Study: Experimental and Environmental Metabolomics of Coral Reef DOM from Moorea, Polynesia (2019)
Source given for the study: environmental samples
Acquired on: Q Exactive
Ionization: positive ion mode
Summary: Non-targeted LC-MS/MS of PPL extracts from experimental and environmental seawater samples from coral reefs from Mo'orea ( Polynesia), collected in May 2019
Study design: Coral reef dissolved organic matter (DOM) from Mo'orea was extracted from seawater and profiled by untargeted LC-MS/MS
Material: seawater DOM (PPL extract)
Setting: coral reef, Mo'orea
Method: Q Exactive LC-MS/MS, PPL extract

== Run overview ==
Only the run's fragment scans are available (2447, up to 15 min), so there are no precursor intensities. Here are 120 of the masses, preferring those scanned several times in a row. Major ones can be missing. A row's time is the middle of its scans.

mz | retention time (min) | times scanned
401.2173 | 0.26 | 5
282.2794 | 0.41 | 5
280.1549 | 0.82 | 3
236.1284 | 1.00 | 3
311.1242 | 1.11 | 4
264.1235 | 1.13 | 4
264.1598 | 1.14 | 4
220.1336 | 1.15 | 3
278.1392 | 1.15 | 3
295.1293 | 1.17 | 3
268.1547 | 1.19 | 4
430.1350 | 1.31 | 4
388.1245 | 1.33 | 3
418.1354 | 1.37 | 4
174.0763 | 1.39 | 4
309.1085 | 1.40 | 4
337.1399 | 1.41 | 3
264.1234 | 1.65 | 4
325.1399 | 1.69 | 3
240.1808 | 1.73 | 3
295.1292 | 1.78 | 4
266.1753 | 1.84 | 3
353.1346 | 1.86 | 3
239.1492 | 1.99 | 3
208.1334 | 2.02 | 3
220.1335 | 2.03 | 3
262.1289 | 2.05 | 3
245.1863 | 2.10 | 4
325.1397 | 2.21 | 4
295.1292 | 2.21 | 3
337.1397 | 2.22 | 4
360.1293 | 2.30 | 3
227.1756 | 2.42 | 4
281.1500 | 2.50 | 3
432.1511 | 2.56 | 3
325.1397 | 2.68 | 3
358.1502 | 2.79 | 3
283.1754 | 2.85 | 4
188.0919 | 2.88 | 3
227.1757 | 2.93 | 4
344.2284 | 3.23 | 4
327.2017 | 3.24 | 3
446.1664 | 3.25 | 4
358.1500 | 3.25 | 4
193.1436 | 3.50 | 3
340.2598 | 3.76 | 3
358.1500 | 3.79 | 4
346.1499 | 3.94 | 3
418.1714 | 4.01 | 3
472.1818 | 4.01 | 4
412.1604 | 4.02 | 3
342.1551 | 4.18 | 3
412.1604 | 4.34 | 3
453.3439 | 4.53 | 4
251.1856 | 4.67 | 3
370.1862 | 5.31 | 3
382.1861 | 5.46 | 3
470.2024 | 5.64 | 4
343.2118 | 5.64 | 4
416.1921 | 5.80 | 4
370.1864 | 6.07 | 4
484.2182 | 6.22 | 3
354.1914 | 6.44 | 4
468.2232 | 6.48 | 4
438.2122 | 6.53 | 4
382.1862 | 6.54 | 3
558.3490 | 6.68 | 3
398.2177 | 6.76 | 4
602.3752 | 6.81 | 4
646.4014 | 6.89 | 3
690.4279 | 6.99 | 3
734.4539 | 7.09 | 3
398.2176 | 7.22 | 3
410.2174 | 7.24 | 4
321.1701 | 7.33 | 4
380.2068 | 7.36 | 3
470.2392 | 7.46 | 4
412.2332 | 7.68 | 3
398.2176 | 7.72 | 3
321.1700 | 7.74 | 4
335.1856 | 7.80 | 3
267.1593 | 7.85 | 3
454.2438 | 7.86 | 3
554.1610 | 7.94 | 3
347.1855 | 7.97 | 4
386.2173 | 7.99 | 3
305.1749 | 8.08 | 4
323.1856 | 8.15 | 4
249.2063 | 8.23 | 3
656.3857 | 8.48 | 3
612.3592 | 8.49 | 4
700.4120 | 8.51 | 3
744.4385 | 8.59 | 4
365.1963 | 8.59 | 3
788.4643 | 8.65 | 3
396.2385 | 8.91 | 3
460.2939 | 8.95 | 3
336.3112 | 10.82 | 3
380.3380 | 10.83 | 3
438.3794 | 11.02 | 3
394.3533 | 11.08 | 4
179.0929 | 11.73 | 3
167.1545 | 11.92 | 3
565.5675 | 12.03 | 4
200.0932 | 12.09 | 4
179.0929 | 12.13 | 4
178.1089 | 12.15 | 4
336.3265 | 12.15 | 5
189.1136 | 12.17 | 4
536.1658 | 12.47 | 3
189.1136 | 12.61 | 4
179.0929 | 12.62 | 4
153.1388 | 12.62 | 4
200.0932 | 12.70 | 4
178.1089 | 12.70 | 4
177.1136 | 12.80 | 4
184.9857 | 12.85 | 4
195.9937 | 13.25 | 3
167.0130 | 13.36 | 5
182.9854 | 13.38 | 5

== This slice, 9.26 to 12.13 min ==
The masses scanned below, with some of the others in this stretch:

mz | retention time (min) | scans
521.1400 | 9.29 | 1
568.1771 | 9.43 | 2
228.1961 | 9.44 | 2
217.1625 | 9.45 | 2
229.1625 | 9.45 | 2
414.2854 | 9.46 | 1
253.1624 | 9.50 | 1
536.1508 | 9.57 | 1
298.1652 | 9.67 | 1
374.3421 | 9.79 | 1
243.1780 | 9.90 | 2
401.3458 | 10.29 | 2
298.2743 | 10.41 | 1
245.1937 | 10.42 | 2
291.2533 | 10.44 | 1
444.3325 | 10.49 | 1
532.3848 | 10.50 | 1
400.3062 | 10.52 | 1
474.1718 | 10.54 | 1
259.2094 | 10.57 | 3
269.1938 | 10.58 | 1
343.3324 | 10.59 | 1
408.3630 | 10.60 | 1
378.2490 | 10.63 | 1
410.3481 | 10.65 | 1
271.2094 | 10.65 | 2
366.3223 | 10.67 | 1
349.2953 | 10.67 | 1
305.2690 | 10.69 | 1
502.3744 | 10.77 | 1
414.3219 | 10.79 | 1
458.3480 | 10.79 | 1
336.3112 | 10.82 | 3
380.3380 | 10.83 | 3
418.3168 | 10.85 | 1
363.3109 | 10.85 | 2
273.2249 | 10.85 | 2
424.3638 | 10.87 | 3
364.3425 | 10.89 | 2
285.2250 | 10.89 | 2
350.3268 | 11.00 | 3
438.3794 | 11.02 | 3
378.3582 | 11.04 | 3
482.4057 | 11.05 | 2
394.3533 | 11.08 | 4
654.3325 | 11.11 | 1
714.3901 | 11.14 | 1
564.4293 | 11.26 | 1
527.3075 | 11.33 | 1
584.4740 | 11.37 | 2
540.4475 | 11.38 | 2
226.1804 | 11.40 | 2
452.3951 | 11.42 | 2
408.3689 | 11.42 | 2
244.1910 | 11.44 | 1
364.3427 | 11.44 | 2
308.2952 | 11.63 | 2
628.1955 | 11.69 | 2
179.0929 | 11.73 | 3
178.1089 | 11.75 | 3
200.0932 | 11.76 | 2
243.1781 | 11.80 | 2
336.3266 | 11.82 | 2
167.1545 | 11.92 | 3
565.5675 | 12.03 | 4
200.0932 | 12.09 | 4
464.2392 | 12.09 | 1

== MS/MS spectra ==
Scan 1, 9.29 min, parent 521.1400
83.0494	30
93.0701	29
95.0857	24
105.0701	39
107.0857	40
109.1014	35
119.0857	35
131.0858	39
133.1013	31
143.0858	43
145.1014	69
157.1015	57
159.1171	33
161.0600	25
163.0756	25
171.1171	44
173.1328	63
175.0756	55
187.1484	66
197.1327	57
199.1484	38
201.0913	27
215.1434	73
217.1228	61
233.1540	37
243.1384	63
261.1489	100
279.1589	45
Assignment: Low-mass fragments fit 173.1328 C13H17+, 171.1171 C13H15+, 159.1171 C12H15+, 157.1015 C12H13+, 145.1014 C11H13+, 143.0858 C11H11+, 133.1013 C10H13+, 131.0858 C10H11+, 119.0857 C9H11+, 109.1014 C8H13+, 107.0857 C8H11+, 105.0701 C8H9+, 95.0857 C7H11+, 93.0701 C7H9+, 83.0494 C5H7O+. Tentative formulas, best first: C23H25N2O12+, score 0.28; C19H31NaO13P+, score 0.26.

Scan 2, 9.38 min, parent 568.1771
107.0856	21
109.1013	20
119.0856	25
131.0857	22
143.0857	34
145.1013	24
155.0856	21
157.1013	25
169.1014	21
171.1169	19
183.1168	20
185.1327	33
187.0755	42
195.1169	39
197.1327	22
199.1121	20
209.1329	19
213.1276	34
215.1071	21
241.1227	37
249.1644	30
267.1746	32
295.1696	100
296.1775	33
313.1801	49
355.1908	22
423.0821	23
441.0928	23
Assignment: Low-mass fragments fit 171.1169 C13H15+, 169.1014 C13H13+, 157.1013 C12H13+, 155.0856 C12H11+, 145.1013 C11H13+, 143.0857 C11H11+, 131.0857 C10H11+, 119.0856 C9H11+, 109.1013 C8H13+, 107.0856 C8H11+. Tentative formulas, best first: C24H30N3O13+, score 0.14.

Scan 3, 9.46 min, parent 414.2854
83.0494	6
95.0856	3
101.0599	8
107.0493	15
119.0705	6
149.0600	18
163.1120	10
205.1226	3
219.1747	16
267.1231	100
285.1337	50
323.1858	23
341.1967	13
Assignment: Ion formula C22H40NO6+; adduct and structure open. Much of the strong signal is not assigned to this ion.

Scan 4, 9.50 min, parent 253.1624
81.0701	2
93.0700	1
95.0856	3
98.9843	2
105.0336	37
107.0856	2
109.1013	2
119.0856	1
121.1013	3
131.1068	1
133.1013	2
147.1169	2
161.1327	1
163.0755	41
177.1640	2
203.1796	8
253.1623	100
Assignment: Low-mass fragments fit 147.1169 C11H15+, 121.1013 C9H13+, 107.0856 C8H11+, 95.0856 C7H11+.

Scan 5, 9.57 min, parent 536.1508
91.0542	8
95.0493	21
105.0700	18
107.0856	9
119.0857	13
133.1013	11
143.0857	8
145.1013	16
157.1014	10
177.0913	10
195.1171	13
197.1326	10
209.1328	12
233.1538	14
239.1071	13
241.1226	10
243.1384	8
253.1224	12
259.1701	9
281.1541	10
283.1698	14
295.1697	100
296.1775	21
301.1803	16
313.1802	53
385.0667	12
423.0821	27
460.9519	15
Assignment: Low-mass fragments fit 157.1014 C12H13+, 145.1013 C11H13+, 143.0857 C11H11+, 133.1013 C10H13+, 119.0857 C9H11+, 107.0856 C8H11+, 105.0700 C8H9+, 95.0493 C6H7O+, 91.0542 C7H7+.

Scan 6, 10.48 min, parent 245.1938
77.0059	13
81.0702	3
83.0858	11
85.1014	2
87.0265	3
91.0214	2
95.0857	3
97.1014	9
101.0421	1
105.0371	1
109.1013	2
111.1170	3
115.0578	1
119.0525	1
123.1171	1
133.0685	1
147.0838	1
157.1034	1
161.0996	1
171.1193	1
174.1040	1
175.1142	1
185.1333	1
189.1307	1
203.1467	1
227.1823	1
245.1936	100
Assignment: Ion C14H29OS+, likely [M+H]+ of C14H28OS; structure open.
Peak assignments:
- 77.0059 C2H5OS+
- 81.0702 C6H9+
- 83.0858 C6H11+
- 85.1014 C6H13+
- 87.0265 C4H7S+
- 91.0214 C3H7OS+
- 95.0857 C7H11+
- 97.1014 C7H13+
- 101.0421 C5H9S+
- 105.0371 C4H9OS+
- 109.1013 C8H13+
- 111.1170 C8H15+
- 115.0578 C6H11S+
- 119.0525 C5H11OS+
- 123.1171 C9H15+
- 133.0685 C6H13OS+
- 147.0838 C7H15OS+
- 161.0996 C8H17OS+
- 189.1307 C10H21OS+
- 203.1467 C11H23OS+
- 227.1823 C14H27S+
- 245.1936 C14H29OS+ precursor

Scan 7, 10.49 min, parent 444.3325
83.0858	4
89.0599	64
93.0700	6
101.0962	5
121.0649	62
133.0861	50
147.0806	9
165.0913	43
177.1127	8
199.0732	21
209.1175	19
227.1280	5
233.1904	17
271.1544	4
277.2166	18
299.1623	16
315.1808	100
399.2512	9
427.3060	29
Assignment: [M+NH4]+ of C24H42O6, probably CC(C)(C)CC(C)(C)c1ccc(OCCOCCOCCOCCOCCO)cc1. Class: Benzene and substituted derivatives.
Peak assignments:
- 83.0858 C6H11+
- 93.0700 C7H9+
- 101.0962 C6H13O+
- 121.0649 C8H9O+
- 147.0806 C10H11O+
- 165.0913 C10H13O2+
- 209.1175 C12H17O3+
- 227.1280 C12H19O4+
- 233.1904 C16H25O+ (piece *CCOc1ccc(C(C)(C)CC(C)(C)C)cc1)
- 315.1808 C16H27O6+ (piece *c1ccc(OCCOCCOCCOCCOCCO)cc1)
- 427.3060 C24H43O6+
Possible structures for C24H42O6 [M+NH4]+ (probability):
- 75% CC(C)(C)CC(C)(C)c1ccc(OCCOCCOCCOCCOCCO)cc1
- 25% none of these

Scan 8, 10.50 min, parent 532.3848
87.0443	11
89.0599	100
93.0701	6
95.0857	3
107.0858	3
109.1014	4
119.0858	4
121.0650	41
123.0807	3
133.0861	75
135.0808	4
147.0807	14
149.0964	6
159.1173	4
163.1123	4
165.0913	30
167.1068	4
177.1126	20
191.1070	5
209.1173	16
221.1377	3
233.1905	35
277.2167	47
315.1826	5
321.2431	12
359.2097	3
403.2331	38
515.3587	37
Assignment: [M+NH4]+ of C28H50O8, probably CC(C)(C)CC(C)(C)c1ccc(OCCOCCOCCOCCOCCOCCOCCO)cc1. Class: Benzene and substituted derivatives.
Peak assignments:
- 87.0443 C4H7O2+
- 93.0701 C7H9+
- 121.0650 C8H9O+
- 135.0808 C9H11O+
- 147.0807 C10H11O+
- 149.0964 C10H13O+
- 165.0913 C10H13O2+
- 191.1070 C12H15O2+
- 209.1173 C12H17O3+
- 233.1905 C16H25O+ (piece *CCOc1ccc(C(C)(C)CC(C)(C)C)cc1)
- 277.2167 C18H29O2+ (piece *CCOCCOc1ccc(C(C)(C)CC(C)(C)C)cc1)
- 403.2331 C20H35O8+ (piece *c1ccc(OCCOCCOCCOCCOCCOCCOCCO)cc1)
- 515.3587 C28H51O8+
Possible structures for C28H50O8 [M+NH4]+ (probability):
- 74% CC(C)(C)CC(C)(C)c1ccc(OCCOCCOCCOCCOCCOCCOCCO)cc1
- 26% none of these

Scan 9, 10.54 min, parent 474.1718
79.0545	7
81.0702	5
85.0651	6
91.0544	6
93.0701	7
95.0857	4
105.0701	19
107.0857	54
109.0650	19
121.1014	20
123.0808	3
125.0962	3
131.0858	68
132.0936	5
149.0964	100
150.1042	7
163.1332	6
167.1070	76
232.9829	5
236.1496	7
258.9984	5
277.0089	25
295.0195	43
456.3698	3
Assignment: Low-mass fragments fit 167.1070 C10H15O2+, 163.1332 C8H19O3+, 149.0964 C10H13O+, 131.0858 C10H11+, 121.1014 C9H13+, 109.0650 C7H9O+, 107.0857 C8H11+, 105.0701 C8H9+, 93.0701 C7H9+, 91.0544 C7H7+, 85.0651 C5H9O+, 81.0702 C6H9+, 79.0545 C6H7+.

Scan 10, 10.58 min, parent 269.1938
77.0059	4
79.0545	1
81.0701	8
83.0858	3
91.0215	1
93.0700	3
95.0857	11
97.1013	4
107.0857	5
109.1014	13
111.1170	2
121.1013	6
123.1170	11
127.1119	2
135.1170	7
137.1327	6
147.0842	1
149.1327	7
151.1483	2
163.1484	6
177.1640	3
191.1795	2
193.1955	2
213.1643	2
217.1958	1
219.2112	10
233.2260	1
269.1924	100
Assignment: Tentative composition C16H29OS+.
Peak assignments:
- 77.0059 C2H5OS+
- 79.0545 C6H7+
- 81.0701 C6H9+
- 83.0858 C6H11+
- 91.0215 C3H7OS+
- 93.0700 C7H9+
- 95.0857 C7H11+
- 97.1013 C7H13+
- 107.0857 C8H11+
- 109.1014 C8H13+
- 111.1170 C8H15+
- 121.1013 C9H13+
- 123.1170 C9H15+
- 127.1119 C8H15O+
- 135.1170 C10H15+
- 137.1327 C10H17+
- 147.0842 C7H15OS+
- 149.1327 C11H17+
- 151.1483 C11H19+
- 163.1484 C12H19+
- 177.1640 C13H21+
- 191.1795 C14H23+
- 193.1955 C14H25+
- 217.1958 C16H25+
- 219.2112 C16H27+
- 269.1924 C16H29OS+ precursor

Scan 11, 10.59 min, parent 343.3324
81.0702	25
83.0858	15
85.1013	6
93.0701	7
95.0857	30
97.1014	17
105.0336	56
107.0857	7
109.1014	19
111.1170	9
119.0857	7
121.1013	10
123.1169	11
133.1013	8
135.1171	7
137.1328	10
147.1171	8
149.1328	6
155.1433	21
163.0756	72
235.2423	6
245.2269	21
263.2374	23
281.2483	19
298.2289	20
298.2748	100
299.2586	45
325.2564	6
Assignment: Losses from the precursor: C2H7N to 298.2748. Low-mass fragments fit 155.1433 C10H19O+, 137.1328 C10H17+, 135.1171 C10H15+, 133.1013 C10H13+, 123.1169 C9H15+, 121.1013 C9H13+, 119.0857 C9H11+, 111.1170 C8H15+, 109.1014 C8H13+, 107.0857 C8H11+, 97.1014 C7H13+, 95.0857 C7H11+, 93.0701 C7H9+, 85.1013 C6H13+, 83.0858 C6H11+, 81.0702 C6H9+. Tentative formulas, best first: C20H43N2O2+, score 0.22.

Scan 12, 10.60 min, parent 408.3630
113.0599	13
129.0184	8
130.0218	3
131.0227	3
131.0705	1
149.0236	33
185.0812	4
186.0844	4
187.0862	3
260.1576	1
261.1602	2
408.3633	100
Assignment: Low-mass fragments fit 129.0184 C5H5O4+, 113.0599 C6H9O2+.

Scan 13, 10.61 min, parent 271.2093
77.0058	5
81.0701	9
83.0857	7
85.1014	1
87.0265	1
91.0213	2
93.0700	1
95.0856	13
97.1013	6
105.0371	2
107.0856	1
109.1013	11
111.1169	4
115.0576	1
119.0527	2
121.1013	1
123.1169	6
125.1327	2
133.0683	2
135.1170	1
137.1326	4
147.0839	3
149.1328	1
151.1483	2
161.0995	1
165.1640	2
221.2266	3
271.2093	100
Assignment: Ion C16H31OS+, likely [M+H]+ of C16H30OS; structure open.
Peak assignments:
- 77.0058 C2H5OS+
- 81.0701 C6H9+
- 83.0857 C6H11+
- 85.1014 C6H13+
- 87.0265 C4H7S+
- 91.0213 C3H7OS+
- 93.0700 C7H9+
- 95.0856 C7H11+
- 97.1013 C7H13+
- 105.0371 C4H9OS+
- 107.0856 C8H11+
- 109.1013 C8H13+
- 111.1169 C8H15+
- 115.0576 C6H11S+
- 119.0527 C5H11OS+
- 121.1013 C9H13+
- 123.1169 C9H15+
- 125.1327 C9H17+
- 133.0683 C6H13OS+
- 135.1170 C10H15+
- 137.1326 C10H17+
- 147.0839 C7H15OS+
- 149.1328 C11H17+
- 151.1483 C11H19+
- 161.0995 C8H17OS+
- 165.1640 C12H21+
- 221.2266 C16H29+
- 271.2093 C16H31OS+ precursor

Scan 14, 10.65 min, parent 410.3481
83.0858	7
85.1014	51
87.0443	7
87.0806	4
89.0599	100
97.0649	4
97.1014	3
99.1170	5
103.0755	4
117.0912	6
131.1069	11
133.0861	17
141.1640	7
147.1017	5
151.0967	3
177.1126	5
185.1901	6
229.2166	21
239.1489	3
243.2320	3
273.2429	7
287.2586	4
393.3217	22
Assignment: [M+NH4]+ of C21H44O6; a weak lead is 2-[2-[2-[2-(2-undecoxyethoxy)ethoxy]ethoxy]ethoxy]ethanol, CCCCCCCCCCCOCCOCCOCCOCCOCCO or something close to it. Class: Organooxygen compounds.
Peak assignments:
- 83.0858 C6H11+
- 85.1014 C6H13+
- 87.0443 C4H7O2+
- 87.0806 C5H11O+
- 99.1170 C7H15+
- 103.0755 C5H11O2+
- 117.0912 C6H13O2+
- 131.1069 C7H15O2+
- 141.1640 C10H21+
- 147.1017 C7H15O3+
- 185.1901 C12H25O+
- 393.3217 C21H45O6+

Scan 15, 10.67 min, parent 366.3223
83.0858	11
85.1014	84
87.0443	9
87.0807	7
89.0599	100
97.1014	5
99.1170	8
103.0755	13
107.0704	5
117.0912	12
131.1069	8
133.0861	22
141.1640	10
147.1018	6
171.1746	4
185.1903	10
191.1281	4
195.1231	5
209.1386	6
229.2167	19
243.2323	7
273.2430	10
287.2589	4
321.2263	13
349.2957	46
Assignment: Losses from the precursor: NH3 to 349.2957. Low-mass fragments fit 147.1018 C7H15O3+, 141.1640 C10H21+, 133.0861 C6H13O3+, 131.1069 C7H15O2+, 117.0912 C6H13O2+, 103.0755 C5H11O2+, 99.1170 C7H15+, 97.1014 C7H13+, 89.0599 C4H9O2+, 87.0807 C5H11O+, 87.0443 C4H7O2+, 85.1014 C6H13+, 83.0858 C6H11+.

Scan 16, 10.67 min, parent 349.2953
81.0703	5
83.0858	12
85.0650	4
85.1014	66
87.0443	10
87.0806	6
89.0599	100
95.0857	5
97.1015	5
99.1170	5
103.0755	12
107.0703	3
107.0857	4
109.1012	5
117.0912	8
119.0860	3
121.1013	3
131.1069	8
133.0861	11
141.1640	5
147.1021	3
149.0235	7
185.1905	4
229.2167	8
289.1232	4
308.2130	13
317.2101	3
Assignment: Ion C19H41O5+, likely [M+H]+ of C19H40O5; structure open.
Peak assignments:
- 81.0703 C6H9+
- 83.0858 C6H11+
- 85.0650 C5H9O+
- 85.1014 C6H13+
- 87.0443 C4H7O2+
- 87.0806 C5H11O+
- 95.0857 C7H11+
- 97.1015 C7H13+
- 99.1170 C7H15+
- 103.0755 C5H11O2+
- 107.0857 C8H11+
- 109.1012 C8H13+
- 117.0912 C6H13O2+
- 131.1069 C7H15O2+
- 141.1640 C10H21+
- 185.1905 C12H25O+
- 229.2167 C14H29O2+
Possible structures for C19H40O5 [M+H]+ (probability):
- 8% CCCCCCCCCCOCCOCCOCCOCC(C)O (in silico)
- 3% CCCCCCCCCCOCC(C)OCCOCCOCCO (in silico)
- 3% CCCCCCCCCCOCCOCCOCCOCCCO (in silico)
- 86% none of these

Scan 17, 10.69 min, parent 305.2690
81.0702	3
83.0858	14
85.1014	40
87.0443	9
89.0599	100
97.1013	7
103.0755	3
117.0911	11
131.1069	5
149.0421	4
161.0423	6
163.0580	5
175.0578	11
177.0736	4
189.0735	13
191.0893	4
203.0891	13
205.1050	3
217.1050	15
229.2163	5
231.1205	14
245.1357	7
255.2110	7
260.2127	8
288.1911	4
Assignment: Ion C17H37O4+, likely [M+H]+ of C17H36O4; structure open. Class: Organooxygen compounds. This scan alone may not settle the call.
Peak assignments:
- 83.0858 C6H11+
- 85.1014 C6H13+
- 87.0443 C4H7O2+
- 97.1013 C7H13+
- 117.0911 C6H13O2+
- 131.1069 C7H15O2+
- 229.2163 C14H29O2+

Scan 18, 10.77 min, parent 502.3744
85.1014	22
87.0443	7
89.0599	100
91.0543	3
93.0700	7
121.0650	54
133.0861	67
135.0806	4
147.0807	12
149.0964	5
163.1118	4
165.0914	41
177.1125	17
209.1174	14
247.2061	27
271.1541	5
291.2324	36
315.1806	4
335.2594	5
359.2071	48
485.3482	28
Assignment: Ion C27H52NO7+, likely [M+NH4]+ of C27H48O7; structure open. Class: Benzene and substituted derivatives.
Peak assignments:
- 85.1014 C6H13+
- 87.0443 C4H7O2+
- 93.0700 C7H9+
- 121.0650 C8H9O+
- 135.0806 C9H11O+
- 147.0807 C10H11O+
- 149.0964 C10H13O+
- 165.0914 C10H13O2+
- 209.1174 C12H17O3+
- 247.2061 C17H27O+
- 271.1541 C14H23O5+
- 359.2071 C18H31O7+
- 485.3482 C27H49O7+
Possible structures for C27H48O7 [M+NH4]+ (probability):
- 21% CCCCCCC(C)(C)c1ccc(OCCOCCOCCOCCOCCOCCO)cc1
- 14% CCCCCCCCCc1ccc(OCCOCCOCCOCCOCCOCCO)cc1
- 65% none of these

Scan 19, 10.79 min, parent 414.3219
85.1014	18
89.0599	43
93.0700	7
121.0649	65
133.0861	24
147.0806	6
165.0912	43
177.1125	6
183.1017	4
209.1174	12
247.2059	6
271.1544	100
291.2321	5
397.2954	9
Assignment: Ion C23H44NO5+, likely [M+NH4]+ of C23H40O5; structure open.
Peak assignments:
- 85.1014 C6H13+
- 93.0700 C7H9+
- 121.0649 C8H9O+
- 147.0806 C10H11O+
- 165.0912 C10H13O2+
- 183.1017 C10H15O3+
- 209.1174 C12H17O3+
- 271.1544 C14H23O5+
- 397.2954 C23H41O5+

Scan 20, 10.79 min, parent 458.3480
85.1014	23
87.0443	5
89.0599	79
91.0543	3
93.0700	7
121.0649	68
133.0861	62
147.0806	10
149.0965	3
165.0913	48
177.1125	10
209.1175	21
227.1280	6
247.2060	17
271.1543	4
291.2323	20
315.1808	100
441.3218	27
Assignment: Ion C25H48NO6+, likely [M+NH4]+ of C25H44O6; structure open. Class: Benzene and substituted derivatives.
Peak assignments:
- 85.1014 C6H13+
- 87.0443 C4H7O2+
- 93.0700 C7H9+
- 121.0649 C8H9O+
- 147.0806 C10H11O+
- 165.0913 C10H13O2+
- 209.1175 C12H17O3+
- 227.1280 C12H19O4+
- 247.2060 C17H27O+
- 271.1543 C14H23O5+
- 315.1808 C16H27O6+
- 441.3218 C25H45O6+
Possible structures for C25H44O6 [M+NH4]+ (probability):
- 28% CCCCCCC(C)(C)c1ccc(OCCOCCOCCOCCOCCO)cc1
- 14% CCCCCCCCCc1ccc(OCCOCCOCCOCCOCCO)cc1
- 58% none of these

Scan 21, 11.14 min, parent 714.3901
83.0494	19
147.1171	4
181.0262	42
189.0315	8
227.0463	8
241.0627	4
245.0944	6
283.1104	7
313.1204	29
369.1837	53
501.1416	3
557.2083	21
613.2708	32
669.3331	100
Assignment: Losses from the precursor: C2H7N to 669.3331. Low-mass fragments fit 83.0494 C5H7O+.

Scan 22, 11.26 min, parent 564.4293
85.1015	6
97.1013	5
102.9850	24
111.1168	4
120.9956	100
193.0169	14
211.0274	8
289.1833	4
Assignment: Ion C30H62NO6S+, likely [M+NH4]+ of C30H58O6S; structure open.
Peak assignments:
- 85.1015 C6H13+
- 97.1013 C7H13+
- 102.9850 C3H3O2S+
- 120.9956 C3H5O3S+
- 193.0169 C6H9O5S+
- 211.0274 C6H11O6S+
- 289.1833 C15H29O3S+
Possible structures for C30H58O6S [M+NH4]+ (probability):
- 46% Propanoic acid, 3,3'-sulfonylbis-, didodecyl ester, CCCCCCCCCCCCOC(=O)CCS(=O)(=O)CCC(=O)OCCCCCCCCCCCC
- 54% none of these

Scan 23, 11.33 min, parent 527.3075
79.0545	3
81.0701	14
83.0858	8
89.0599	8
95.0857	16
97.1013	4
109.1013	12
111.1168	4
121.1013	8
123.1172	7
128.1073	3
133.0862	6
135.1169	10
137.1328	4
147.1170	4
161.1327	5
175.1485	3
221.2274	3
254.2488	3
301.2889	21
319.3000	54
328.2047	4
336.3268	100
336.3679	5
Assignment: Low-mass fragments fit 135.1169 C10H15+, 133.0862 C6H13O3+, 123.1172 C9H15+, 121.1013 C9H13+, 109.1013 C8H13+, 95.0857 C7H11+, 89.0599 C4H9O2+, 83.0858 C6H11+, 81.0701 C6H9+. Tentative formulas, best first: C25H43N4O8+, score 0.26.

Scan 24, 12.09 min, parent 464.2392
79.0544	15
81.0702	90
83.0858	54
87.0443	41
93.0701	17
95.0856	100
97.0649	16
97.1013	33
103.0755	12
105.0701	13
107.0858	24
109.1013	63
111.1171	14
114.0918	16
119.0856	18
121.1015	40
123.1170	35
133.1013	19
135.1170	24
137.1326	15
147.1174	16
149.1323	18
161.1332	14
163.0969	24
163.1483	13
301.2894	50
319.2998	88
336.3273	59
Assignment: Low-mass fragments fit 163.1483 C12H19+, 163.0969 C7H15O4+, 161.1332 C12H17+, 149.1323 C11H17+, 147.1174 C11H15+, 137.1326 C10H17+, 135.1170 C10H15+, 133.1013 C10H13+, 123.1170 C9H15+, 121.1015 C9H13+, 119.0856 C9H11+, 114.0918 C6H12NO+, 111.1171 C8H15+, 109.1013 C8H13+, 107.0858 C8H11+, 105.0701 C8H9+, 103.0755 C5H11O2+, 97.1013 C7H13+, 97.0649 C6H9O+, 95.0856 C7H11+, 93.0701 C7H9+, 87.0443 C4H7O2+, 83.0858 C6H11+, 81.0702 C6H9+, 79.0544 C6H7+.

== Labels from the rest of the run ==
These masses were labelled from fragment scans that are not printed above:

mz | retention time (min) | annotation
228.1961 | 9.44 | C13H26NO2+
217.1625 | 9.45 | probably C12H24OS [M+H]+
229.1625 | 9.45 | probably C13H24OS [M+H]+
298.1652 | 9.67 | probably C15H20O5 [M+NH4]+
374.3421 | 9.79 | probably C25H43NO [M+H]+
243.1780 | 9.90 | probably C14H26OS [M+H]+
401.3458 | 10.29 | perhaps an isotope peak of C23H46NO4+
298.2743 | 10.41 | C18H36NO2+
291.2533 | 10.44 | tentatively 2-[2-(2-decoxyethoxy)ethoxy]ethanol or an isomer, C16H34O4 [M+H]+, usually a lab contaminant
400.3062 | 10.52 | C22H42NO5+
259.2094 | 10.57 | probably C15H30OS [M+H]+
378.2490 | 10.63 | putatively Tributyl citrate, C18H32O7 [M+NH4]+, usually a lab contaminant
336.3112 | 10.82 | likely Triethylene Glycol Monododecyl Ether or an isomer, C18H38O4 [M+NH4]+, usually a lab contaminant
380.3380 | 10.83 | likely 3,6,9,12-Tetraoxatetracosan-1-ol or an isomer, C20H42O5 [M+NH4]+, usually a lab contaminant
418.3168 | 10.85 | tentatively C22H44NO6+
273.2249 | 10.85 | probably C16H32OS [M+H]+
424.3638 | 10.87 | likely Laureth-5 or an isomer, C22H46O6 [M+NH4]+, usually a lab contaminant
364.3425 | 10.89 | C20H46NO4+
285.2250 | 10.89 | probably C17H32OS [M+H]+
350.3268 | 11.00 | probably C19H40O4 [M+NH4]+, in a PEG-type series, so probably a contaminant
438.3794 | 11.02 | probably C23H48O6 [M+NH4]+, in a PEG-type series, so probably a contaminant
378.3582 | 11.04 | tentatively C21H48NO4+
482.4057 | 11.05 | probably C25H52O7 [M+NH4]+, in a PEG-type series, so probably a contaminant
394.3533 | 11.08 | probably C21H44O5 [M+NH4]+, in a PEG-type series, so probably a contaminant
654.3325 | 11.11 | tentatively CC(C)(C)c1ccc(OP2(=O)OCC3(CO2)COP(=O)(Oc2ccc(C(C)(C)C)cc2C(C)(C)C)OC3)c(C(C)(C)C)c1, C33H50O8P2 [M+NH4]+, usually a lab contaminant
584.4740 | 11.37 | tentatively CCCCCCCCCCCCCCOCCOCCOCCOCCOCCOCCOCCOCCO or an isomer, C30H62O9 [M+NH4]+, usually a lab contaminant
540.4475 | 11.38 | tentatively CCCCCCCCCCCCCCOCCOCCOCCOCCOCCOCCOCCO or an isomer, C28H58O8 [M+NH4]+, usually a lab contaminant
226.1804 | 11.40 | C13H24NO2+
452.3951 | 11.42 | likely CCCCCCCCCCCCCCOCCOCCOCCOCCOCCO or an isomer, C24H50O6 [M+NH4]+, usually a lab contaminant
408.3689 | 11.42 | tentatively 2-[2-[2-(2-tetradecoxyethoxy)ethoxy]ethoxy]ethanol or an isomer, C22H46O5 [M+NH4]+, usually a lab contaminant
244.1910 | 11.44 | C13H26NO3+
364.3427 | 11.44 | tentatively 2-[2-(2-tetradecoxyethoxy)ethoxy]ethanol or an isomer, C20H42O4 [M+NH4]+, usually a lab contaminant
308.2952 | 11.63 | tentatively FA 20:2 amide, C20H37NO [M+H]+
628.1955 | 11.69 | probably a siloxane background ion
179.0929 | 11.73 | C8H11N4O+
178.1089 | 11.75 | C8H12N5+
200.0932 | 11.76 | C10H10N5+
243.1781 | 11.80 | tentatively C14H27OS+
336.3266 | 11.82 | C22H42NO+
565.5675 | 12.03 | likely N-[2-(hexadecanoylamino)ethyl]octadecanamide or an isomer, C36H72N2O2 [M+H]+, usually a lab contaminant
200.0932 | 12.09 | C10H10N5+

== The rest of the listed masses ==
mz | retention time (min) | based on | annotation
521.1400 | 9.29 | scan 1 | unknown
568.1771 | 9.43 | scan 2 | unknown
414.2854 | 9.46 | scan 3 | probably C22H40NO6+ (the spectrum may be mixed)
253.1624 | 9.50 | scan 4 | unknown
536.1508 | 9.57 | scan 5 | unknown
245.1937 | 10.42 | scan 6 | probably C14H28OS [M+H]+
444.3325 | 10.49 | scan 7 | likely CC(C)(C)CC(C)(C)c1ccc(OCCOCCOCCOCCOCCO)cc1, C24H42O6 [M+NH4]+, usually a lab contaminant
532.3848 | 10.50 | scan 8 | likely CC(C)(C)CC(C)(C)c1ccc(OCCOCCOCCOCCOCCOCCOCCO)cc1, C28H50O8 [M+NH4]+, usually a lab contaminant
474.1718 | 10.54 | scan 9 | unknown
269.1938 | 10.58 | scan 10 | tentatively C16H29OS+
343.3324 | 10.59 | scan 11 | unknown
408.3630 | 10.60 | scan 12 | unknown
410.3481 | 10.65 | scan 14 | tentatively 2-[2-[2-[2-(2-undecoxyethoxy)ethoxy]ethoxy]ethoxy]ethanol or an isomer, C21H44O6 [M+NH4]+, usually a lab contaminant
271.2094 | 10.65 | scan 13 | probably C16H30OS [M+H]+
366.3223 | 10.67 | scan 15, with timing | probably [M+NH4]+ of the molecule that gives 349.2953 (C19H40O5)
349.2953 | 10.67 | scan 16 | probably C19H40O5 [M+H]+
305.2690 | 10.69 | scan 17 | probably C17H36O4 [M+H]+
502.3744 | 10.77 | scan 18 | probably C27H48O7 [M+NH4]+
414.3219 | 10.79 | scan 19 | probably C23H40O5 [M+NH4]+
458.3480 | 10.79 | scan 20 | probably C25H44O6 [M+NH4]+
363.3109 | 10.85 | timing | probably [M+H]+ of the molecule that gives 380.3380 (likely 3,6,9,12-Tetraoxatetracosan-1-ol or an isomer), usually a lab contaminant
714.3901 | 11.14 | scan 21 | unknown
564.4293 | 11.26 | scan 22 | probably C30H58O6S [M+NH4]+
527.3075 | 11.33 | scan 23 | unknown
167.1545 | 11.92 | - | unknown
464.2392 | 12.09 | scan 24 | unknown

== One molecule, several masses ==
- At 10.67 min, 2 masses probably come from one molecule, C19H40O5: 349.2953 [M+H]+ and 366.3223 [M+NH4]+.
- At 10.83 min, 2 masses probably come from one molecule, likely 3,6,9,12-Tetraoxatetracosan-1-ol or an isomer (C20H42O5), usually a lab contaminant: 380.3380 [M+NH4]+ and 363.3109 [M+H]+.